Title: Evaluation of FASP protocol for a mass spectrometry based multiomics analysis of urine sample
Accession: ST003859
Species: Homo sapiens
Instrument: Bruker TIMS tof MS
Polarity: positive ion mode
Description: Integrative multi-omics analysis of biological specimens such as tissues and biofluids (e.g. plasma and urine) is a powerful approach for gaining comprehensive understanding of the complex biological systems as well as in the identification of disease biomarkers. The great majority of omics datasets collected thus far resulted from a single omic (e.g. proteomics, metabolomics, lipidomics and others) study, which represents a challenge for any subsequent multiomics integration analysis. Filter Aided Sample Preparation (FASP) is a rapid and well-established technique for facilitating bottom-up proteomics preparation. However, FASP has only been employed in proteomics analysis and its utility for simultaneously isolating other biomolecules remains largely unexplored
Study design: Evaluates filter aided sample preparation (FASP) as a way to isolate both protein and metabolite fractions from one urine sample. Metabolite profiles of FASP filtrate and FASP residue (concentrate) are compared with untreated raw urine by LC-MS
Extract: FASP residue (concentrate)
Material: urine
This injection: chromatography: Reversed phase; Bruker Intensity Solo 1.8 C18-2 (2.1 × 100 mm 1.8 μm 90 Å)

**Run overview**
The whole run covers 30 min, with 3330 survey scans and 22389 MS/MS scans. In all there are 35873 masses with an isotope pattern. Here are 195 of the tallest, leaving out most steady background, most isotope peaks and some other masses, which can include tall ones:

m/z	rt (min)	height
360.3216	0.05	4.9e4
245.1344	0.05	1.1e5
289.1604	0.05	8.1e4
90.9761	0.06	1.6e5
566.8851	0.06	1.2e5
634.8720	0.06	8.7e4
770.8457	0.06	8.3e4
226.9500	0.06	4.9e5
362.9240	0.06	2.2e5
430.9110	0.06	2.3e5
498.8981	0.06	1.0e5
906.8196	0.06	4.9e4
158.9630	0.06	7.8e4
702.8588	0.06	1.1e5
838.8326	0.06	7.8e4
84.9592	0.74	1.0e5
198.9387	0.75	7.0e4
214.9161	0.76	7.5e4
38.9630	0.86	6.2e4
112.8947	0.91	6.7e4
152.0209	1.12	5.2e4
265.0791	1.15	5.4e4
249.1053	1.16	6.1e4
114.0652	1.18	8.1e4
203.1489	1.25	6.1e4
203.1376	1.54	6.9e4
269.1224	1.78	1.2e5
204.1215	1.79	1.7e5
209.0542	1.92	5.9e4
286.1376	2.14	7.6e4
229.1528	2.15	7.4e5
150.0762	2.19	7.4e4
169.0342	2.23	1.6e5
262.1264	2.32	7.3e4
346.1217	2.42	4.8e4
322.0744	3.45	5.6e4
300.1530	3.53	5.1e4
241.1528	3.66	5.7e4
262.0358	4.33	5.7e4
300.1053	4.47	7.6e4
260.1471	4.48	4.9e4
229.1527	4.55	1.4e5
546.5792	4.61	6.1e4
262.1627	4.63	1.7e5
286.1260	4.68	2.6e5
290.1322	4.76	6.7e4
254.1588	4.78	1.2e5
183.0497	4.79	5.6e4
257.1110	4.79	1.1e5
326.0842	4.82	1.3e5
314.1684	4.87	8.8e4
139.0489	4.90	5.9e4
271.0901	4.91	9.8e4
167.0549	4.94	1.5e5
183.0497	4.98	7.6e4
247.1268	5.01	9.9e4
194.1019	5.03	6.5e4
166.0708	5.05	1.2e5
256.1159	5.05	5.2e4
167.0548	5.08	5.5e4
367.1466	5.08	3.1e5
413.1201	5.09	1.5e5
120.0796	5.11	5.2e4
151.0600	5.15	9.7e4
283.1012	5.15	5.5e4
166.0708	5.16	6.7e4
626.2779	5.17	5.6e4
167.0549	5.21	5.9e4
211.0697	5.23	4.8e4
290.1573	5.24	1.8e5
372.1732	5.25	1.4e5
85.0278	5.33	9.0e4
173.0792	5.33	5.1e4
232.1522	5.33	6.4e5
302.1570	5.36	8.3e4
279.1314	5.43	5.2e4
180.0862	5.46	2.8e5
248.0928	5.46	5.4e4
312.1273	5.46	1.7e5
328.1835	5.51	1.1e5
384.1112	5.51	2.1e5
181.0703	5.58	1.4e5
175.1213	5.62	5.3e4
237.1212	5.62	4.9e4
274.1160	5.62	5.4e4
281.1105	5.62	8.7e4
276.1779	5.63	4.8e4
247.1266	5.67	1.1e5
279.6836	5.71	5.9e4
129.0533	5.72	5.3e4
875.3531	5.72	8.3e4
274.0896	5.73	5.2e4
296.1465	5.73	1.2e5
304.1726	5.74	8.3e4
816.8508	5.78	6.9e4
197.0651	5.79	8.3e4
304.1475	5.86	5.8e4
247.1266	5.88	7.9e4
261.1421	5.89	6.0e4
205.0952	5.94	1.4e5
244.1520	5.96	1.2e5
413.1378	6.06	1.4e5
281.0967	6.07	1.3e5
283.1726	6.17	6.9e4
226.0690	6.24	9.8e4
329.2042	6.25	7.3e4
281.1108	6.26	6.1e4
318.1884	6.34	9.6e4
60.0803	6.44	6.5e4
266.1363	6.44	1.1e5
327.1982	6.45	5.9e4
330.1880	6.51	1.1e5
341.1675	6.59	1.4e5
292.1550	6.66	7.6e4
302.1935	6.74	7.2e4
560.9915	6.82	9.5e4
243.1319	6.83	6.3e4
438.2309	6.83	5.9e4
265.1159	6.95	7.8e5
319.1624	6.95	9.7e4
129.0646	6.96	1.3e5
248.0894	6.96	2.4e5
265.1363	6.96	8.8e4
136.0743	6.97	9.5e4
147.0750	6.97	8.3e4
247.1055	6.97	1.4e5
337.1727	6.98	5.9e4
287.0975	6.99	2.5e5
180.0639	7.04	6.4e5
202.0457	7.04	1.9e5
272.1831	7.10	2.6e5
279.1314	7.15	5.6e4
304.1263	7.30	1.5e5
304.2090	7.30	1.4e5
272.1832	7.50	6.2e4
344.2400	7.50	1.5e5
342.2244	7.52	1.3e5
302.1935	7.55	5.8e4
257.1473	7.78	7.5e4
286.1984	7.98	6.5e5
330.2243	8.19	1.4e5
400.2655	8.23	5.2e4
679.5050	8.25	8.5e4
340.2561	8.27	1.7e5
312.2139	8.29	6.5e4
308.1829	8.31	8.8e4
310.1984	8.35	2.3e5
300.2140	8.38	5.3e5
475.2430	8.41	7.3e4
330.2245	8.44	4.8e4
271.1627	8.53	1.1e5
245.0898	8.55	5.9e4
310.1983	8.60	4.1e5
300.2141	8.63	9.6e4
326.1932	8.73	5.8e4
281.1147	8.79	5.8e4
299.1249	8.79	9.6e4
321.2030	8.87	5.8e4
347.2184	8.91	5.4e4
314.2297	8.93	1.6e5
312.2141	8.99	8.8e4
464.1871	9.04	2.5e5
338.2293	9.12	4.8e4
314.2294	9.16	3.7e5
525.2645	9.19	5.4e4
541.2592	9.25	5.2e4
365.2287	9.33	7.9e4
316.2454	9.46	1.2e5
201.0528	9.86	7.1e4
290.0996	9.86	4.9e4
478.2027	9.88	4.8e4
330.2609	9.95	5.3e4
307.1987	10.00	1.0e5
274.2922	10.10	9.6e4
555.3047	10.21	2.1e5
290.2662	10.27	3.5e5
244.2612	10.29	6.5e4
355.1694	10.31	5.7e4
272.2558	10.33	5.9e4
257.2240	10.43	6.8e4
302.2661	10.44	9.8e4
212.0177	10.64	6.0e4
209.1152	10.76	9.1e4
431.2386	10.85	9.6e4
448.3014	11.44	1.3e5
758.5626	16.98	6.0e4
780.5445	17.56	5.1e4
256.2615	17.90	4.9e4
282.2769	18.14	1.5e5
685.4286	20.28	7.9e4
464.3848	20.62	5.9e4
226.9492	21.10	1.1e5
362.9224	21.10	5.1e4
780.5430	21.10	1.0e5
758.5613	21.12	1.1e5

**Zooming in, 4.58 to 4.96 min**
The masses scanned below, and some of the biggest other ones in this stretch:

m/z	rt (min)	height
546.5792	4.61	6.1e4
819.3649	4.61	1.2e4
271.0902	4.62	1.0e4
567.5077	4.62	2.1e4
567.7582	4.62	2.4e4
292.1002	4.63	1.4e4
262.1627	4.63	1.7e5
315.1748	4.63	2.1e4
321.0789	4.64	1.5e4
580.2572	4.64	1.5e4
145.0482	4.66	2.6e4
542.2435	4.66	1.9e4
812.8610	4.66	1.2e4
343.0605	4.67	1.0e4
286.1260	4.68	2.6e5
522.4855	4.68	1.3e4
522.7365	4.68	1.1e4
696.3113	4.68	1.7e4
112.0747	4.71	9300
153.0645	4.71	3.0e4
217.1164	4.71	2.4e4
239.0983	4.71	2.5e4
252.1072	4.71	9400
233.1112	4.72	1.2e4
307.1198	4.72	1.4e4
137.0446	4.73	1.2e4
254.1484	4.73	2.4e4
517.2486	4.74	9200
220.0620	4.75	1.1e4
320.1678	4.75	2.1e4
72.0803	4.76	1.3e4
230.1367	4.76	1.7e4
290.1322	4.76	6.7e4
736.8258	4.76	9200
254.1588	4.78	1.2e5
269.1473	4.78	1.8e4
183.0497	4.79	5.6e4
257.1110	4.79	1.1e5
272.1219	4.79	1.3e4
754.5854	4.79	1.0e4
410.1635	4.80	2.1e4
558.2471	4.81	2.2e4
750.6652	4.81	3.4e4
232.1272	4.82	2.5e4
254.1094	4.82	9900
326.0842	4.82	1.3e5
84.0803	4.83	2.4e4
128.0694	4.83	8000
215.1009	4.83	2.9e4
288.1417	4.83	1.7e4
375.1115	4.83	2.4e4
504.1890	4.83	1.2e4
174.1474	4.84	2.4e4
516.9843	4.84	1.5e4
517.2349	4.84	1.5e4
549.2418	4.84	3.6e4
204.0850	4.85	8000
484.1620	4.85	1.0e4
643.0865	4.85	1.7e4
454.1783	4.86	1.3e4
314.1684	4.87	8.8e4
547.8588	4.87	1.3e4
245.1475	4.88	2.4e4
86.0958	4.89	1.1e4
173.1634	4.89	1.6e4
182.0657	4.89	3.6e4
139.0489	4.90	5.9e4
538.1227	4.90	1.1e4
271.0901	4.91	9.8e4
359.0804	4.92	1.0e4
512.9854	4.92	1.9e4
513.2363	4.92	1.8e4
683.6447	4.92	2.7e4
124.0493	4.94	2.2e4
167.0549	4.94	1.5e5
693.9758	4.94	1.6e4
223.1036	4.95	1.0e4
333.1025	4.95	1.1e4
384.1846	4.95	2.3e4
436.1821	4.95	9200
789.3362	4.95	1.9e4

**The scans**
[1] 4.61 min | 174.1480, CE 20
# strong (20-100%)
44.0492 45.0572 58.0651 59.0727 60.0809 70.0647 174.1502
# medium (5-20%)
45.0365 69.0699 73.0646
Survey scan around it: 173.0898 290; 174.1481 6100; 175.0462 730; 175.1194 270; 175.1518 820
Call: Composition C9H20NO2+; not identified further. Likely class: Carboxylic acids and derivatives.
Fragment ions:
44.0492: C2H6N+
58.0651: C3H8N+
60.0809: C3H10N+
69.0699: C5H9+
70.0647: C4H8N+
73.0646: C4H9O+

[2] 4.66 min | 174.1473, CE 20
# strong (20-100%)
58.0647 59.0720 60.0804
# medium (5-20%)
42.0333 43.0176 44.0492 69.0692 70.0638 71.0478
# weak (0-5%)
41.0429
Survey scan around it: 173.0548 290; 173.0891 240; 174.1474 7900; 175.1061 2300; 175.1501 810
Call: Composition C9H20NO2+; not identified further. Likely class: Carboxylic acids and derivatives.
Fragment ions:
42.0333: C2H4N+
43.0176: C2H3O+
44.0492: C2H6N+
58.0647: C3H8N+
60.0804: C3H10N+
69.0692: C5H9+
70.0638: C4H8N+
71.0478: C4H7O+

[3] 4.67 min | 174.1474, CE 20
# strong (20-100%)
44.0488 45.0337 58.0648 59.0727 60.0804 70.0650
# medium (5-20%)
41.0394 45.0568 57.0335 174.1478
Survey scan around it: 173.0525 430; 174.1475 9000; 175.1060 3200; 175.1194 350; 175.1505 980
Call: Composition C9H20NO2+; not identified further.
Fragment ions:
44.0488: C2H6N+
45.0337: C2H5O+
57.0335: C3H5O+
58.0648: C3H8N+
60.0804: C3H10N+
70.0650: C4H8N+
174.1478: precursor

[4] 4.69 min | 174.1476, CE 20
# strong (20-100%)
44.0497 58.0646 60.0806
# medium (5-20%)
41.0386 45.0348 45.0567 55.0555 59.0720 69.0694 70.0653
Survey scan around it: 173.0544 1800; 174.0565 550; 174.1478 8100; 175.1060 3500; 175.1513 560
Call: Composition C9H20NO2+; not identified further.
Fragment ions:
41.0386: C3H5+
44.0497: C2H6N+
58.0646: C3H8N+
60.0806: C3H10N+
69.0694: C5H9+
70.0653: C4H8N+

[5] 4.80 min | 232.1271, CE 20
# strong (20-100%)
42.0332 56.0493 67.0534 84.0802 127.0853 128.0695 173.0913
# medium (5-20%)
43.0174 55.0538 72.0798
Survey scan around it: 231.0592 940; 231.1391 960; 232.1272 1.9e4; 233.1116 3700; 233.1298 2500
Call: Tentatively N-acetylhomocitrulline, CC(=O)NC(CCCCNC(N)=O)C(=O)O or a related isomer (C9H17N3O4, [M+H]+).
Candidates for C9H17N3O4 [M+H]+, with the chance of each:
N-acetylhomocitrulline, CC(=O)NC(CCCCNC(N)=O)C(=O)O (0.41)
CC(=O)NC(=O)NCCCCC(N)C(=O)O (in silico) (0.04)
not listed (0.55)
Fragment ions:
42.0332: C2H4N+
43.0174: C2H3O+
55.0538: C4H7+
56.0493: C3H6N+
67.0534: C5H7+
72.0798: C4H10N+
84.0802: C5H10N+
127.0853: C6H11N2O+
128.0695: C6H10NO2+
173.0913: C7H13N2O3+

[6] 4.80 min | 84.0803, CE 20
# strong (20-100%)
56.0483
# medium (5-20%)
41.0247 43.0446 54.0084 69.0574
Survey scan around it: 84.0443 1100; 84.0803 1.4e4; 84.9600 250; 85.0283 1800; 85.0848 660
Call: Appears at about the same time as scan 5, which has this ion among its fragments, so it may be a piece formed before the scan. From this scan alone: Ion formula probably C5H10N+.
Candidates for C5H9N [M+H]+, with the chance of each:
Pentanenitrile, CCCCC#N (0.24)
not listed (0.76)
Fragment ions:
56.0483: C3H6N+

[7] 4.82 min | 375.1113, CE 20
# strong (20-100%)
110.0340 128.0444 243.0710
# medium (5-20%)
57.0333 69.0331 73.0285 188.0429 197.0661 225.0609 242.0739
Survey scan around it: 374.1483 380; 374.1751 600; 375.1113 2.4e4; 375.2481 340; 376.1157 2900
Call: [M+H]+ of C13H18N4O9; best candidate, uncertain: Nc1c(C(=O)NC(CC(=O)O)C(=O)O)ncn1C1OC(CO)C(O)C1O. Likely class: Purine nucleosides.
Candidates for C13H18N4O9 [M+H]+, with the chance of each:
Nc1c(C(=O)NC(CC(=O)O)C(=O)O)ncn1C1OC(CO)C(O)C1O (0.69)
not listed (0.31)
Fragment ions:
57.0333: C3H5O+
69.0331: C4H5O+
73.0285: C3H5O2+
110.0340: C4H4N3O+
128.0444: C4H6N3O2+
197.0661: C7H9N4O3+
225.0609: C8H9N4O4+
243.0710: C8H11N4O5+

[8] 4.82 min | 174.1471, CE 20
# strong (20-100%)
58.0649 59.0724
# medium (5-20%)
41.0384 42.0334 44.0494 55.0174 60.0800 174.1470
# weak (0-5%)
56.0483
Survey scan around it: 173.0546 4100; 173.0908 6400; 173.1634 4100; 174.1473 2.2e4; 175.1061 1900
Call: Likely formula C9H19NO2 ([M+H]+, ion C9H20NO2+). Likely class: Carboxylic acids and derivatives.
Candidates for C9H19NO2 [M+H]+, with the chance of each:
[(1S)-1-carboxy-3-methylbutyl]-trimethylazanium, CC(C)CC(C(=O)[O-])[N+](C)(C)C (0.25)
1-carboxypentyl(trimethyl)azanium, CCCCC(C(=O)[O-])[N+](C)(C)C (in silico) (0.03)
not listed (0.72)
Fragment ions:
41.0384: C3H5+
42.0334: C2H4N+
44.0494: C2H6N+
55.0174: C3H3O+
56.0483: C3H6N+
58.0649: C3H8N+
60.0800: C3H10N+
174.1470: precursor

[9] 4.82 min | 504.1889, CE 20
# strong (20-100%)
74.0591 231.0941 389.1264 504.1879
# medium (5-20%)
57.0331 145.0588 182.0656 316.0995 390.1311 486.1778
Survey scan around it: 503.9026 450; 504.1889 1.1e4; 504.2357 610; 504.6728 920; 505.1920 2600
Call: Small ions: 74.0591 C3H8NO+, 57.0331 C3H5O+. No formula scored well. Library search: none.

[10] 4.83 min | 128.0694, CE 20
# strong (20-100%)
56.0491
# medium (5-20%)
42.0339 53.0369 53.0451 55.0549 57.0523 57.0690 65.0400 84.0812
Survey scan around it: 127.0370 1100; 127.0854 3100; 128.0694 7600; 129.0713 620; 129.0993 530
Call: Elutes with scan 5, which has this ion among its fragments, so it may be a piece formed before the scan. Going by this scan only: Composition C6H10NO2+; not identified further. May be an in-source fragment.
Fragment ions:
42.0339: C2H4N+
56.0491: C3H6N+
57.0690: C4H9+

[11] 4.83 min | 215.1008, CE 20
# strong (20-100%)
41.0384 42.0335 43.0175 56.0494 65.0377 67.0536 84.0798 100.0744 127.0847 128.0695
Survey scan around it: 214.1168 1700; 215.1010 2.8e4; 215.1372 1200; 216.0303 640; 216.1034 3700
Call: Elutes with scan 5, and the two masses fit one molecule, C9H17N3O4, as [M+H]+ there and [M+H-NH3]+ here. That would make the ion C9H15N2O4+.
Fragment ions:
41.0384: C3H5+
42.0335: C2H4N+
43.0175: C2H3O+
56.0494: C3H6N+
65.0377: C5H5+
67.0536: C5H7+
84.0798: C5H10N+
100.0744: C5H10NO+
127.0847: C6H11N2O+
128.0695: C6H10NO2+

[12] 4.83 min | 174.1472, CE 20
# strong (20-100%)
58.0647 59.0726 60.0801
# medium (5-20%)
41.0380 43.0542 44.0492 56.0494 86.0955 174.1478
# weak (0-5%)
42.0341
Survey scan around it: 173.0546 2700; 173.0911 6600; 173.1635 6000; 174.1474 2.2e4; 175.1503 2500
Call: Likely formula C9H19NO2 ([M+H]+, ion C9H20NO2+).
Candidates for C9H19NO2 [M+H]+, with the chance of each:
[(1S)-1-carboxy-3-methylbutyl]-trimethylazanium, CC(C)CC(C(=O)[O-])[N+](C)(C)C (0.25)
1-carboxypentyl(trimethyl)azanium, CCCCC(C(=O)[O-])[N+](C)(C)C (in silico) (0.03)
not listed (0.72)
Fragment ions:
41.0380: C3H5+
42.0341: C2H4N+
43.0542: C3H7+
44.0492: C2H6N+
56.0494: C3H6N+
58.0647: C3H8N+
60.0801: C3H10N+
86.0955: C5H12N+
174.1478: precursor

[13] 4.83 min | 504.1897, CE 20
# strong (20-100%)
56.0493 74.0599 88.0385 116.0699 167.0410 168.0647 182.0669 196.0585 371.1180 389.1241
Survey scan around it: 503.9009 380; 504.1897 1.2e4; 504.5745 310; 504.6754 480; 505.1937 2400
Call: Small ions: 168.0647 C8H10NO3+, 116.0699 C5H10NO2+, 88.0385 C3H6NO2+, 74.0599 C3H8NO+, 56.0493 C3H6N+. No formula scored well. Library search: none.

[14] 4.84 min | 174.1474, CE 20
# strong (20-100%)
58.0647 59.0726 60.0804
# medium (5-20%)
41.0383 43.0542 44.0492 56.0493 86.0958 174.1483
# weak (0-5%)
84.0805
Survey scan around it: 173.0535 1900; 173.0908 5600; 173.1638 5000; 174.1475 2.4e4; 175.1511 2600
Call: Composition C9H20NO2+; not identified further. Likely class: Carboxylic acids and derivatives.
Fragment ions:
41.0383: C3H5+
43.0542: C3H7+
44.0492: C2H6N+
56.0493: C3H6N+
58.0647: C3H8N+
60.0804: C3H10N+
84.0805: C5H10N+
86.0958: C5H12N+
174.1483: precursor

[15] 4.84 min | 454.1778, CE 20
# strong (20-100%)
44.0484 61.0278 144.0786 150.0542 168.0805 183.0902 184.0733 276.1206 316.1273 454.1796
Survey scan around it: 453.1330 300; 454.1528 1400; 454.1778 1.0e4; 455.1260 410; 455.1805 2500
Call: Small ions: 61.0278 C2H5O2+. No formula scored well. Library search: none.

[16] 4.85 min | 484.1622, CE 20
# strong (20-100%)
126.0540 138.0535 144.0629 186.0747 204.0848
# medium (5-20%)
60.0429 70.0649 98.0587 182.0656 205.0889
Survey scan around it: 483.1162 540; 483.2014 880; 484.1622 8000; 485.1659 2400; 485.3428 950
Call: Composition C18H30NO14+; not identified further.
Fragment ions:
70.0649: C4H8N+
98.0587: C5H8NO+
126.0540: C6H8NO2+
138.0535: C7H8NO2+
186.0747: C8H12NO4+
204.0848: C8H14NO5+

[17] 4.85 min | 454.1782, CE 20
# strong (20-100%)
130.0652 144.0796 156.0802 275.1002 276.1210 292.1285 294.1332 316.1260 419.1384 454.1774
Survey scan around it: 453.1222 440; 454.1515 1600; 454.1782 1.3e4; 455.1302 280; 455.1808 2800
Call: Losses from the precursor: C6H10O5 to 292.1285. Small ions: 144.0796 C10H10N+. No formula scored well. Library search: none.

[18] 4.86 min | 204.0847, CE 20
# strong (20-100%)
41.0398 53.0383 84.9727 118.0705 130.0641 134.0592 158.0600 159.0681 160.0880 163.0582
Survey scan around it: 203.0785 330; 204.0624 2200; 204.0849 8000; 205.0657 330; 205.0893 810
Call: Ion formula probably C8H14NO5+.

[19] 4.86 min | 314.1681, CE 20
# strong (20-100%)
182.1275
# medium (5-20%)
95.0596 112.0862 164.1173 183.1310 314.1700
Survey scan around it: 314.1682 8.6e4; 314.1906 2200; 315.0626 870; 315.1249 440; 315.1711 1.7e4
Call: Likely formula C14H23N3O5 ([M+H]+, ion C14H24N3O5+).
Fragment ions:
95.0596: C5H7N2+
112.0862: C5H10N3+
164.1173: C9H14N3+
182.1275: C9H16N3O+
314.1700: precursor

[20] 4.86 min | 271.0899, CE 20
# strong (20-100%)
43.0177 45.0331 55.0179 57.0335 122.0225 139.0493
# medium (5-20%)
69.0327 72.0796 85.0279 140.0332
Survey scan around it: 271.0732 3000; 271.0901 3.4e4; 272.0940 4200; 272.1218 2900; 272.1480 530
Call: Level 3: related to the [M+H]+ ion of 5-Methyluridine, Cc1cn(C2OC(CO)C(O)C2O)c(=O)[nH]c1=O, with +C (+12.0000 Da). 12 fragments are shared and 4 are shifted. Ion C11H15N2O6+, neutral C11H14N2O6. The link is tentative.
Fragment ions:
43.0177: C2H3O+
45.0331: C2H5O+
55.0179: C3H3O+
57.0335: C3H5O+
69.0327: C4H5O+
85.0279: C4H5O2+
122.0225: C6H4NO2+
139.0493: C6H7N2O2+

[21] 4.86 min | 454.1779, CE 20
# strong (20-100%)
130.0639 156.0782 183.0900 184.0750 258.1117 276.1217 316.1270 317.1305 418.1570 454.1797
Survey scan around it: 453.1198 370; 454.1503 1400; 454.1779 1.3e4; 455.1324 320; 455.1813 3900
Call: Losses from the precursor: 2 H2O to 418.1570. Small ions: 130.0639 C9H8N+. No formula scored well. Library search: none.

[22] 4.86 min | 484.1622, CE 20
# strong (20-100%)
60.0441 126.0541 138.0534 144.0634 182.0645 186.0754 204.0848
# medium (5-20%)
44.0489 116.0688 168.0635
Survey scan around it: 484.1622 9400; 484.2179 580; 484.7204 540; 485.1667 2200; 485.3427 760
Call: Ion formula probably C18H30NO14+. Likely class: Organooxygen compounds.
Fragment ions:
44.0489: C2H6N+
60.0441: C2H6NO+
116.0688: C5H10NO2+
126.0541: C6H8NO2+
138.0534: C7H8NO2+
168.0635: C8H10NO3+
182.0645: C5H12NO6+
186.0754: C8H12NO4+
204.0848: C8H14NO5+

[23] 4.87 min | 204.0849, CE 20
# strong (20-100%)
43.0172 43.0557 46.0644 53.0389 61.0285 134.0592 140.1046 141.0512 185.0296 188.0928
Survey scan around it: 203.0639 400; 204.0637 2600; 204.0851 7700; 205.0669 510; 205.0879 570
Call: Ion formula probably C8H14NO5+.

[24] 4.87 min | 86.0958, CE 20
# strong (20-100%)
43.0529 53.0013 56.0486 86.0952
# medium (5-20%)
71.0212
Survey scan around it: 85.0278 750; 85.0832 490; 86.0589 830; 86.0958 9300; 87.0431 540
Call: Composition C5H12N+; not identified further. This scan alone may not settle the call.

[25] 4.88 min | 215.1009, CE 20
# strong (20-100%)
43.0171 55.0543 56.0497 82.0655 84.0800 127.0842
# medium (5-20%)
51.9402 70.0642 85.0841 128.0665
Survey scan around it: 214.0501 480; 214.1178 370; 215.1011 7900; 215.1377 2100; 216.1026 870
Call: Elutes with scan 5, and the two masses fit one molecule, C9H17N3O4, as [M+H]+ there and [M+H-NH3]+ here. That would make the ion C9H15N2O4+.
Fragment ions:
43.0171: C2H3O+
55.0543: C4H7+
56.0497: C3H6N+
70.0642: C4H8N+
82.0655: C5H8N+
84.0800: C5H10N+

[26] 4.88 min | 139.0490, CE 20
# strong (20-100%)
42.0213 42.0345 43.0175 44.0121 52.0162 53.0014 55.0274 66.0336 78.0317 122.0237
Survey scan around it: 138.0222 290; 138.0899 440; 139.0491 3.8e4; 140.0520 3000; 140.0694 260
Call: Elutes with scan 20, whose fragments include this mass, so it may be a piece broken off in the ion source. Without that clue: Composition C6H7N2O2+; not identified further.
Fragment ions:
42.0345: C2H4N+
43.0175: C2H3O+
44.0121: CH2NO+
53.0014: C3HO+
66.0336: C4H4N+
122.0237: C6H4NO2+

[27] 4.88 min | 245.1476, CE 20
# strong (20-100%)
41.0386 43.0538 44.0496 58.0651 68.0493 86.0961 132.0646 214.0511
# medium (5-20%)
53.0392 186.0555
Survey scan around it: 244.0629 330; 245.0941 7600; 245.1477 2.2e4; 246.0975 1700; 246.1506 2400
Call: Tentatively CC(C)CC(N)C(=O)N1CC(O)CC1C(=O)O or a related isomer (C11H20N2O4, [M+H]+). Likely class: Carboxylic acids and derivatives.
Candidates for C11H20N2O4 [M+H]+, with the chance of each:
CC(C)CC(N)C(=O)N1CC(O)CC1C(=O)O (0.26)
not listed (0.74)
Fragment ions:
41.0386: C3H5+
43.0538: C3H7+
44.0496: C2H6N+
53.0392: C4H5+
58.0651: C3H8N+
68.0493: C4H6N+
86.0961: C5H12N+
132.0646: C5H10NO3+

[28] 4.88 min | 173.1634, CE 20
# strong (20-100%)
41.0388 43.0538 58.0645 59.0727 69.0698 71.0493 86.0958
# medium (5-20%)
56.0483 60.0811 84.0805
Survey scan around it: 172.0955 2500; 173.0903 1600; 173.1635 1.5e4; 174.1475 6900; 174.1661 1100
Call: Composition C9H21N2O+; not identified further.
Fragment ions:
41.0388: C3H5+
43.0538: C3H7+
56.0483: C3H6N+
58.0645: C3H8N+
60.0811: C3H10N+
69.0698: C5H9+
71.0493: C4H7O+
84.0805: C5H10N+
86.0958: C5H12N+

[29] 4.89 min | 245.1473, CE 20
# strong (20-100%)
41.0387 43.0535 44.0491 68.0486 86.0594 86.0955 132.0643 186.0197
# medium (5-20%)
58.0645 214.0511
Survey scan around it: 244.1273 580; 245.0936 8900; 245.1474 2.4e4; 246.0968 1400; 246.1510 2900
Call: Ion formula probably C11H21N2O4+. Likely class: Carboxylic acids and derivatives.
Candidates for C11H20N2O4 [M+H]+, with the chance of each:
CC(C)CC(N)C(=O)N1CC(O)CC1C(=O)O (0.13)
hydroxyprolyl-l-leucine, CC(C)CC(NC(=O)C1CC(O)CN1)C(=O)O (0.12)
isoleucyl-hydroxyproline, CCC(C)C(N)C(=O)N1CC(O)CC1C(=O)O (0.08)
not listed (0.67)
Fragment ions:
41.0387: C3H5+
43.0535: C3H7+
44.0491: C2H6N+
58.0645: C3H8N+
68.0486: C4H6N+
86.0594: C4H8NO+
86.0955: C5H12N+
132.0643: C5H10NO3+

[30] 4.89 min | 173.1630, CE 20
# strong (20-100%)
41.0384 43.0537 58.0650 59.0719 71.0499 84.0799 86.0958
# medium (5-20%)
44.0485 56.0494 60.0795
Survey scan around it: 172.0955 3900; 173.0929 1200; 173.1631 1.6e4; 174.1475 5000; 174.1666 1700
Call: Composition C9H21N2O+; not identified further.
Fragment ions:
41.0384: C3H5+
43.0537: C3H7+
44.0485: C2H6N+
56.0494: C3H6N+
58.0650: C3H8N+
60.0795: C3H10N+
84.0799: C5H10N+
86.0958: C5H12N+

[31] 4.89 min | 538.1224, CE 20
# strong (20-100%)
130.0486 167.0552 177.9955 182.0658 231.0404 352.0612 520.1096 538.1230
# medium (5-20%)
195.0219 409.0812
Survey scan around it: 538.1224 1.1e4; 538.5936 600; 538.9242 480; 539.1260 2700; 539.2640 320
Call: Ion C24H18F2N7O6+; neutral C24H17F2N7O6, RDBE 19; structure open.
Fragment ions:
130.0486: C5H8NO3+
167.0552: C6H7N4O2+
182.0658: C6H8N5O2+
538.1230: precursor

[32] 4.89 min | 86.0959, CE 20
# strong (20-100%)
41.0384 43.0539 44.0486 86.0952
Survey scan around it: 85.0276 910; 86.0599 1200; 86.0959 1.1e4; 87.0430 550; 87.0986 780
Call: Likely formula C5H11N ([M+H]+, ion C5H12N+).
Fragment ions:
41.0384: C3H5+
43.0539: C3H7+
44.0486: C2H6N+
86.0952: precursor

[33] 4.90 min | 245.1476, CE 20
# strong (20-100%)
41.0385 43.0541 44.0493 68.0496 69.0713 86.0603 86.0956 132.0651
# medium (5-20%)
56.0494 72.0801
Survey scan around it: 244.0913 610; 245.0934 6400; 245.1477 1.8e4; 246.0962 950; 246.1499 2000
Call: Ion formula probably C11H21N2O4+. Likely class: Carboxylic acids and derivatives.
Candidates for C11H20N2O4 [M+H]+, with the chance of each:
CC(C)CC(N)C(=O)N1CC(O)CC1C(=O)O (0.20)
isoleucyl-hydroxyproline, CCC(C)C(N)C(=O)N1CC(O)CC1C(=O)O (0.17)
not listed (0.63)
Fragment ions:
41.0385: C3H5+
43.0541: C3H7+
44.0493: C2H6N+
56.0494: C3H6N+
68.0496: C4H6N+
72.0801: C4H10N+
86.0603: C4H8NO+
86.0956: C5H12N+
132.0651: C5H10NO3+

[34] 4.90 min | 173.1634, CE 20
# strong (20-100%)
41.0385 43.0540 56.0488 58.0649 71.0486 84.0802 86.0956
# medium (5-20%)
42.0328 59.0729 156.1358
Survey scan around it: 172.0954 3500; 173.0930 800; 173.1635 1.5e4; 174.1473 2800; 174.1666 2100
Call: Composition C9H21N2O+; not identified further.
Fragment ions:
41.0385: C3H5+
42.0328: C2H4N+
43.0540: C3H7+
56.0488: C3H6N+
58.0649: C3H8N+
71.0486: C4H7O+
84.0802: C5H10N+
86.0956: C5H12N+

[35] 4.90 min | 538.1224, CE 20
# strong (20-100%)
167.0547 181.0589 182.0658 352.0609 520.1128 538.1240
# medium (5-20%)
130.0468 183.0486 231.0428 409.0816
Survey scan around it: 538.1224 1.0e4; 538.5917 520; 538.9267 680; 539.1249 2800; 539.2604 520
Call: Best formula C25H18F3N7O2S as [M+H]+; not identified further.
Fragment ions:
167.0547: C6H7N4O2+
182.0658: C6H8N5O2+
520.1128: C25H17F3N7OS+
538.1240: precursor

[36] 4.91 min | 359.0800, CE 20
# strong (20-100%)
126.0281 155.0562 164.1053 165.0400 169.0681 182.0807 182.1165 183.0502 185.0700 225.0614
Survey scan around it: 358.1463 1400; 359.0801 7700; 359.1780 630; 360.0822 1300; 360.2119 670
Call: Losses from the precursor: C6H8O6 to 183.0502. Ranked ion formulas (unconfirmed): C12H15N4O9+, score 0.54. Top candidate: [M+H]+ of C12H14N4O9. If C12H15N4O9+: assigned ions: 185.0700 C11H9N2O+, 183.0502 C6H7N4O3+, 182.0807 C9H12NO3+, 165.0400 C6H5N4O2+, 164.1053 C10H14NO+, 126.0281 C4H4N3O2+. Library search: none.

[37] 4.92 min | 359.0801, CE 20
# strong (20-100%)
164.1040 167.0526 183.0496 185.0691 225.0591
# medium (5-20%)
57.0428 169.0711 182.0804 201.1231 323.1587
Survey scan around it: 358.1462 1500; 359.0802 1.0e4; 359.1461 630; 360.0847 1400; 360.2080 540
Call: Losses from the precursor: C6H8O6 to 183.0496. Ranked ion formulas (unconfirmed): C12H15N4O9+, score 0.61. Top candidate: [M+H]+ of C12H14N4O9. If C12H15N4O9+: peaks explained: 185.0691 C11H9N2O+, 183.0496 C6H7N4O3+, 182.0804 C9H12NO3+, 169.0711 C6H9N4O2+. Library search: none.

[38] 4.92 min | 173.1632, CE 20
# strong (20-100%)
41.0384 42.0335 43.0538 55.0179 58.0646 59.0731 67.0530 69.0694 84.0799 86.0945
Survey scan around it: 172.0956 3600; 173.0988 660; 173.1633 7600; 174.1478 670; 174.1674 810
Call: Composition C9H21N2O+; not identified further.
Fragment ions:
41.0384: C3H5+
42.0335: C2H4N+
43.0538: C3H7+
55.0179: C3H3O+
58.0646: C3H8N+
67.0530: C5H7+
69.0694: C5H9+
84.0799: C5H10N+

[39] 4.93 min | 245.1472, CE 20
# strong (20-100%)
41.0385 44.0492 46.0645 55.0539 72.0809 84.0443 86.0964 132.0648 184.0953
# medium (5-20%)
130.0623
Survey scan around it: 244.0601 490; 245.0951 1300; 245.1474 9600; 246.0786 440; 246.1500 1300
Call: Ion formula probably C11H21N2O4+.
Candidates for C11H20N2O4 [M+H]+, with the chance of each:
CC(C)CC(N)C(=O)N1CC(O)CC1C(=O)O (0.13)
isoleucyl-hydroxyproline, CCC(C)C(N)C(=O)N1CC(O)CC1C(=O)O (0.06)
CC(C)C(N)CC(=O)NC1(C(=O)O)CCOC1 (0.03)
not listed (0.78)
Fragment ions:
41.0385: C3H5+
44.0492: C2H6N+
46.0645: C2H8N+
55.0539: C4H7+
72.0809: C4H10N+
84.0443: C4H6NO+
86.0964: C5H12N+
132.0648: C5H10NO3+
184.0953: C9H14NO3+

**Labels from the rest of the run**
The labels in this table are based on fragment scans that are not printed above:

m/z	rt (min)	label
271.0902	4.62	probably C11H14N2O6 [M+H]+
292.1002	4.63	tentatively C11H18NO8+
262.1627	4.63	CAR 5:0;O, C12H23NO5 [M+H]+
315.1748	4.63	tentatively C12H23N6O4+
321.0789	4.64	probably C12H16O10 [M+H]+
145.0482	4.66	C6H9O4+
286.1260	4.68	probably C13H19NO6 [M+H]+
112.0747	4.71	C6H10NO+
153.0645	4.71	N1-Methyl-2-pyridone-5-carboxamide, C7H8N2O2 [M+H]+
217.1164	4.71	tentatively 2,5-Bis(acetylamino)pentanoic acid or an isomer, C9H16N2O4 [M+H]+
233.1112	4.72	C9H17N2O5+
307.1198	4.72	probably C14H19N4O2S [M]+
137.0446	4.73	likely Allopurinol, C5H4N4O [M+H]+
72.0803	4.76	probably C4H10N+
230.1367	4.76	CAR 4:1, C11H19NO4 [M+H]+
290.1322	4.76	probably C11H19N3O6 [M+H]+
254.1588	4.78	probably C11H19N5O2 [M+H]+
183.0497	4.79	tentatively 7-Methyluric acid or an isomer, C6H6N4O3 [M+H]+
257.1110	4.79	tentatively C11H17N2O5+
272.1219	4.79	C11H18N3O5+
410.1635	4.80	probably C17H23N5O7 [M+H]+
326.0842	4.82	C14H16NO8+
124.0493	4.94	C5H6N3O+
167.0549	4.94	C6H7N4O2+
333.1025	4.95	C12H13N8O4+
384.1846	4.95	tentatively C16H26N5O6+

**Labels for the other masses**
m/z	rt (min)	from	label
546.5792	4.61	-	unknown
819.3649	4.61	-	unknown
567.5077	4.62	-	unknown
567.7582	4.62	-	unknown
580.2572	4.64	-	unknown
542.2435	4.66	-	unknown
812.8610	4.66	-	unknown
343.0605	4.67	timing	probably [M+Na]+ of the molecule that gives 321.0789 (C12H16O10)
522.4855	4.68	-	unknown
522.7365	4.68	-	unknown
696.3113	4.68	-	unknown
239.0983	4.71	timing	probably [M+Na]+ of the molecule that gives 217.1164 (tentatively 2,5-Bis(acetylamino)pentanoic acid or an isomer)
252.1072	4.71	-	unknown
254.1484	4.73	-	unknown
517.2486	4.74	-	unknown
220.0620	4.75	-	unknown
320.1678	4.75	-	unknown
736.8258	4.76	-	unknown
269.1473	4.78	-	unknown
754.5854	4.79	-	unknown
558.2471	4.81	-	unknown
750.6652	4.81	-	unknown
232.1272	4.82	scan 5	tentatively N-acetylhomocitrulline or an isomer, C9H17N3O4 [M+H]+
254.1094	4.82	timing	probably [M+Na]+ of the molecule that gives 232.1272 (tentatively N-acetylhomocitrulline or an isomer)
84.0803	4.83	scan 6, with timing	C5H10N+, probably an in-source fragment of the molecule that gives 232.1272 (tentatively N-acetylhomocitrulline or an isomer)
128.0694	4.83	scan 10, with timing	C6H10NO2+, probably an in-source fragment of the molecule that gives 232.1272 (tentatively N-acetylhomocitrulline or an isomer)
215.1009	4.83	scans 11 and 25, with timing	probably [M+H-NH3]+ of the molecule that gives 232.1272 (tentatively N-acetylhomocitrulline or an isomer)
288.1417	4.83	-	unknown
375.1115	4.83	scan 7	tentatively Nc1c(C(=O)NC(CC(=O)O)C(=O)O)ncn1C1OC(CO)C(O)C1O, C13H18N4O9 [M+H]+
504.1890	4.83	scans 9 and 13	unknown
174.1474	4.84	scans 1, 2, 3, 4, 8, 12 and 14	probably C9H19NO2 [M+H]+
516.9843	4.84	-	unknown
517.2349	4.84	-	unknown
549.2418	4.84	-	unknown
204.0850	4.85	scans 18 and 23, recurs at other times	tentatively C8H14NO5+ (perhaps background, or a peak's tail)
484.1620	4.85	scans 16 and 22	C18H30NO14+
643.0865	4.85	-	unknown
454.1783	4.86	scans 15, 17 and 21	unknown
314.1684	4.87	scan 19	probably C14H23N3O5 [M+H]+
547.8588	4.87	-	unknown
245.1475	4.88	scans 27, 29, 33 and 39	tentatively CC(C)CC(N)C(=O)N1CC(O)CC1C(=O)O or an isomer, C11H20N2O4 [M+H]+
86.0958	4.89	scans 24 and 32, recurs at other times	probably C5H11N [M+H]+ (perhaps background, or a peak's tail)
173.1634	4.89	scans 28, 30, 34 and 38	C9H21N2O+
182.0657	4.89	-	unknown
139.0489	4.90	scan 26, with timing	C6H7N2O2+, probably an in-source fragment of the molecule that gives 271.0901 (C11H14N2O6)
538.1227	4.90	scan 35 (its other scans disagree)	probably C25H18F3N7O2S [M+H]+
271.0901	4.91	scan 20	probably C11H14N2O6 [M+H]+
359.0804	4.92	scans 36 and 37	unknown
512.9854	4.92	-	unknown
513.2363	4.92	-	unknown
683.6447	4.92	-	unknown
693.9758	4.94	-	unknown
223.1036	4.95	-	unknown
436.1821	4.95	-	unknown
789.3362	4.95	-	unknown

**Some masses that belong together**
- At 4.64 min, 2 masses probably come from one molecule, C12H16O10: 321.0789 [M+H]+ and 343.0605 [M+Na]+.
- At 4.71 min, 2 masses probably come from one molecule, tentatively 2,5-Bis(acetylamino)pentanoic acid or an isomer (C9H16N2O4): 217.1164 [M+H]+ and 239.0983 [M+Na]+.
- At 4.82 min, 5 masses probably come from one molecule, tentatively N-acetylhomocitrulline or an isomer (C9H17N3O4): 232.1272 [M+H]+, 254.1094 [M+Na]+, 215.1009 [M+H-NH3]+, 84.0803 fragment and 128.0694 fragment.
- At 4.91 min, 2 masses probably come from one molecule, C11H14N2O6: 271.0901 [M+H]+ and 139.0489 fragment.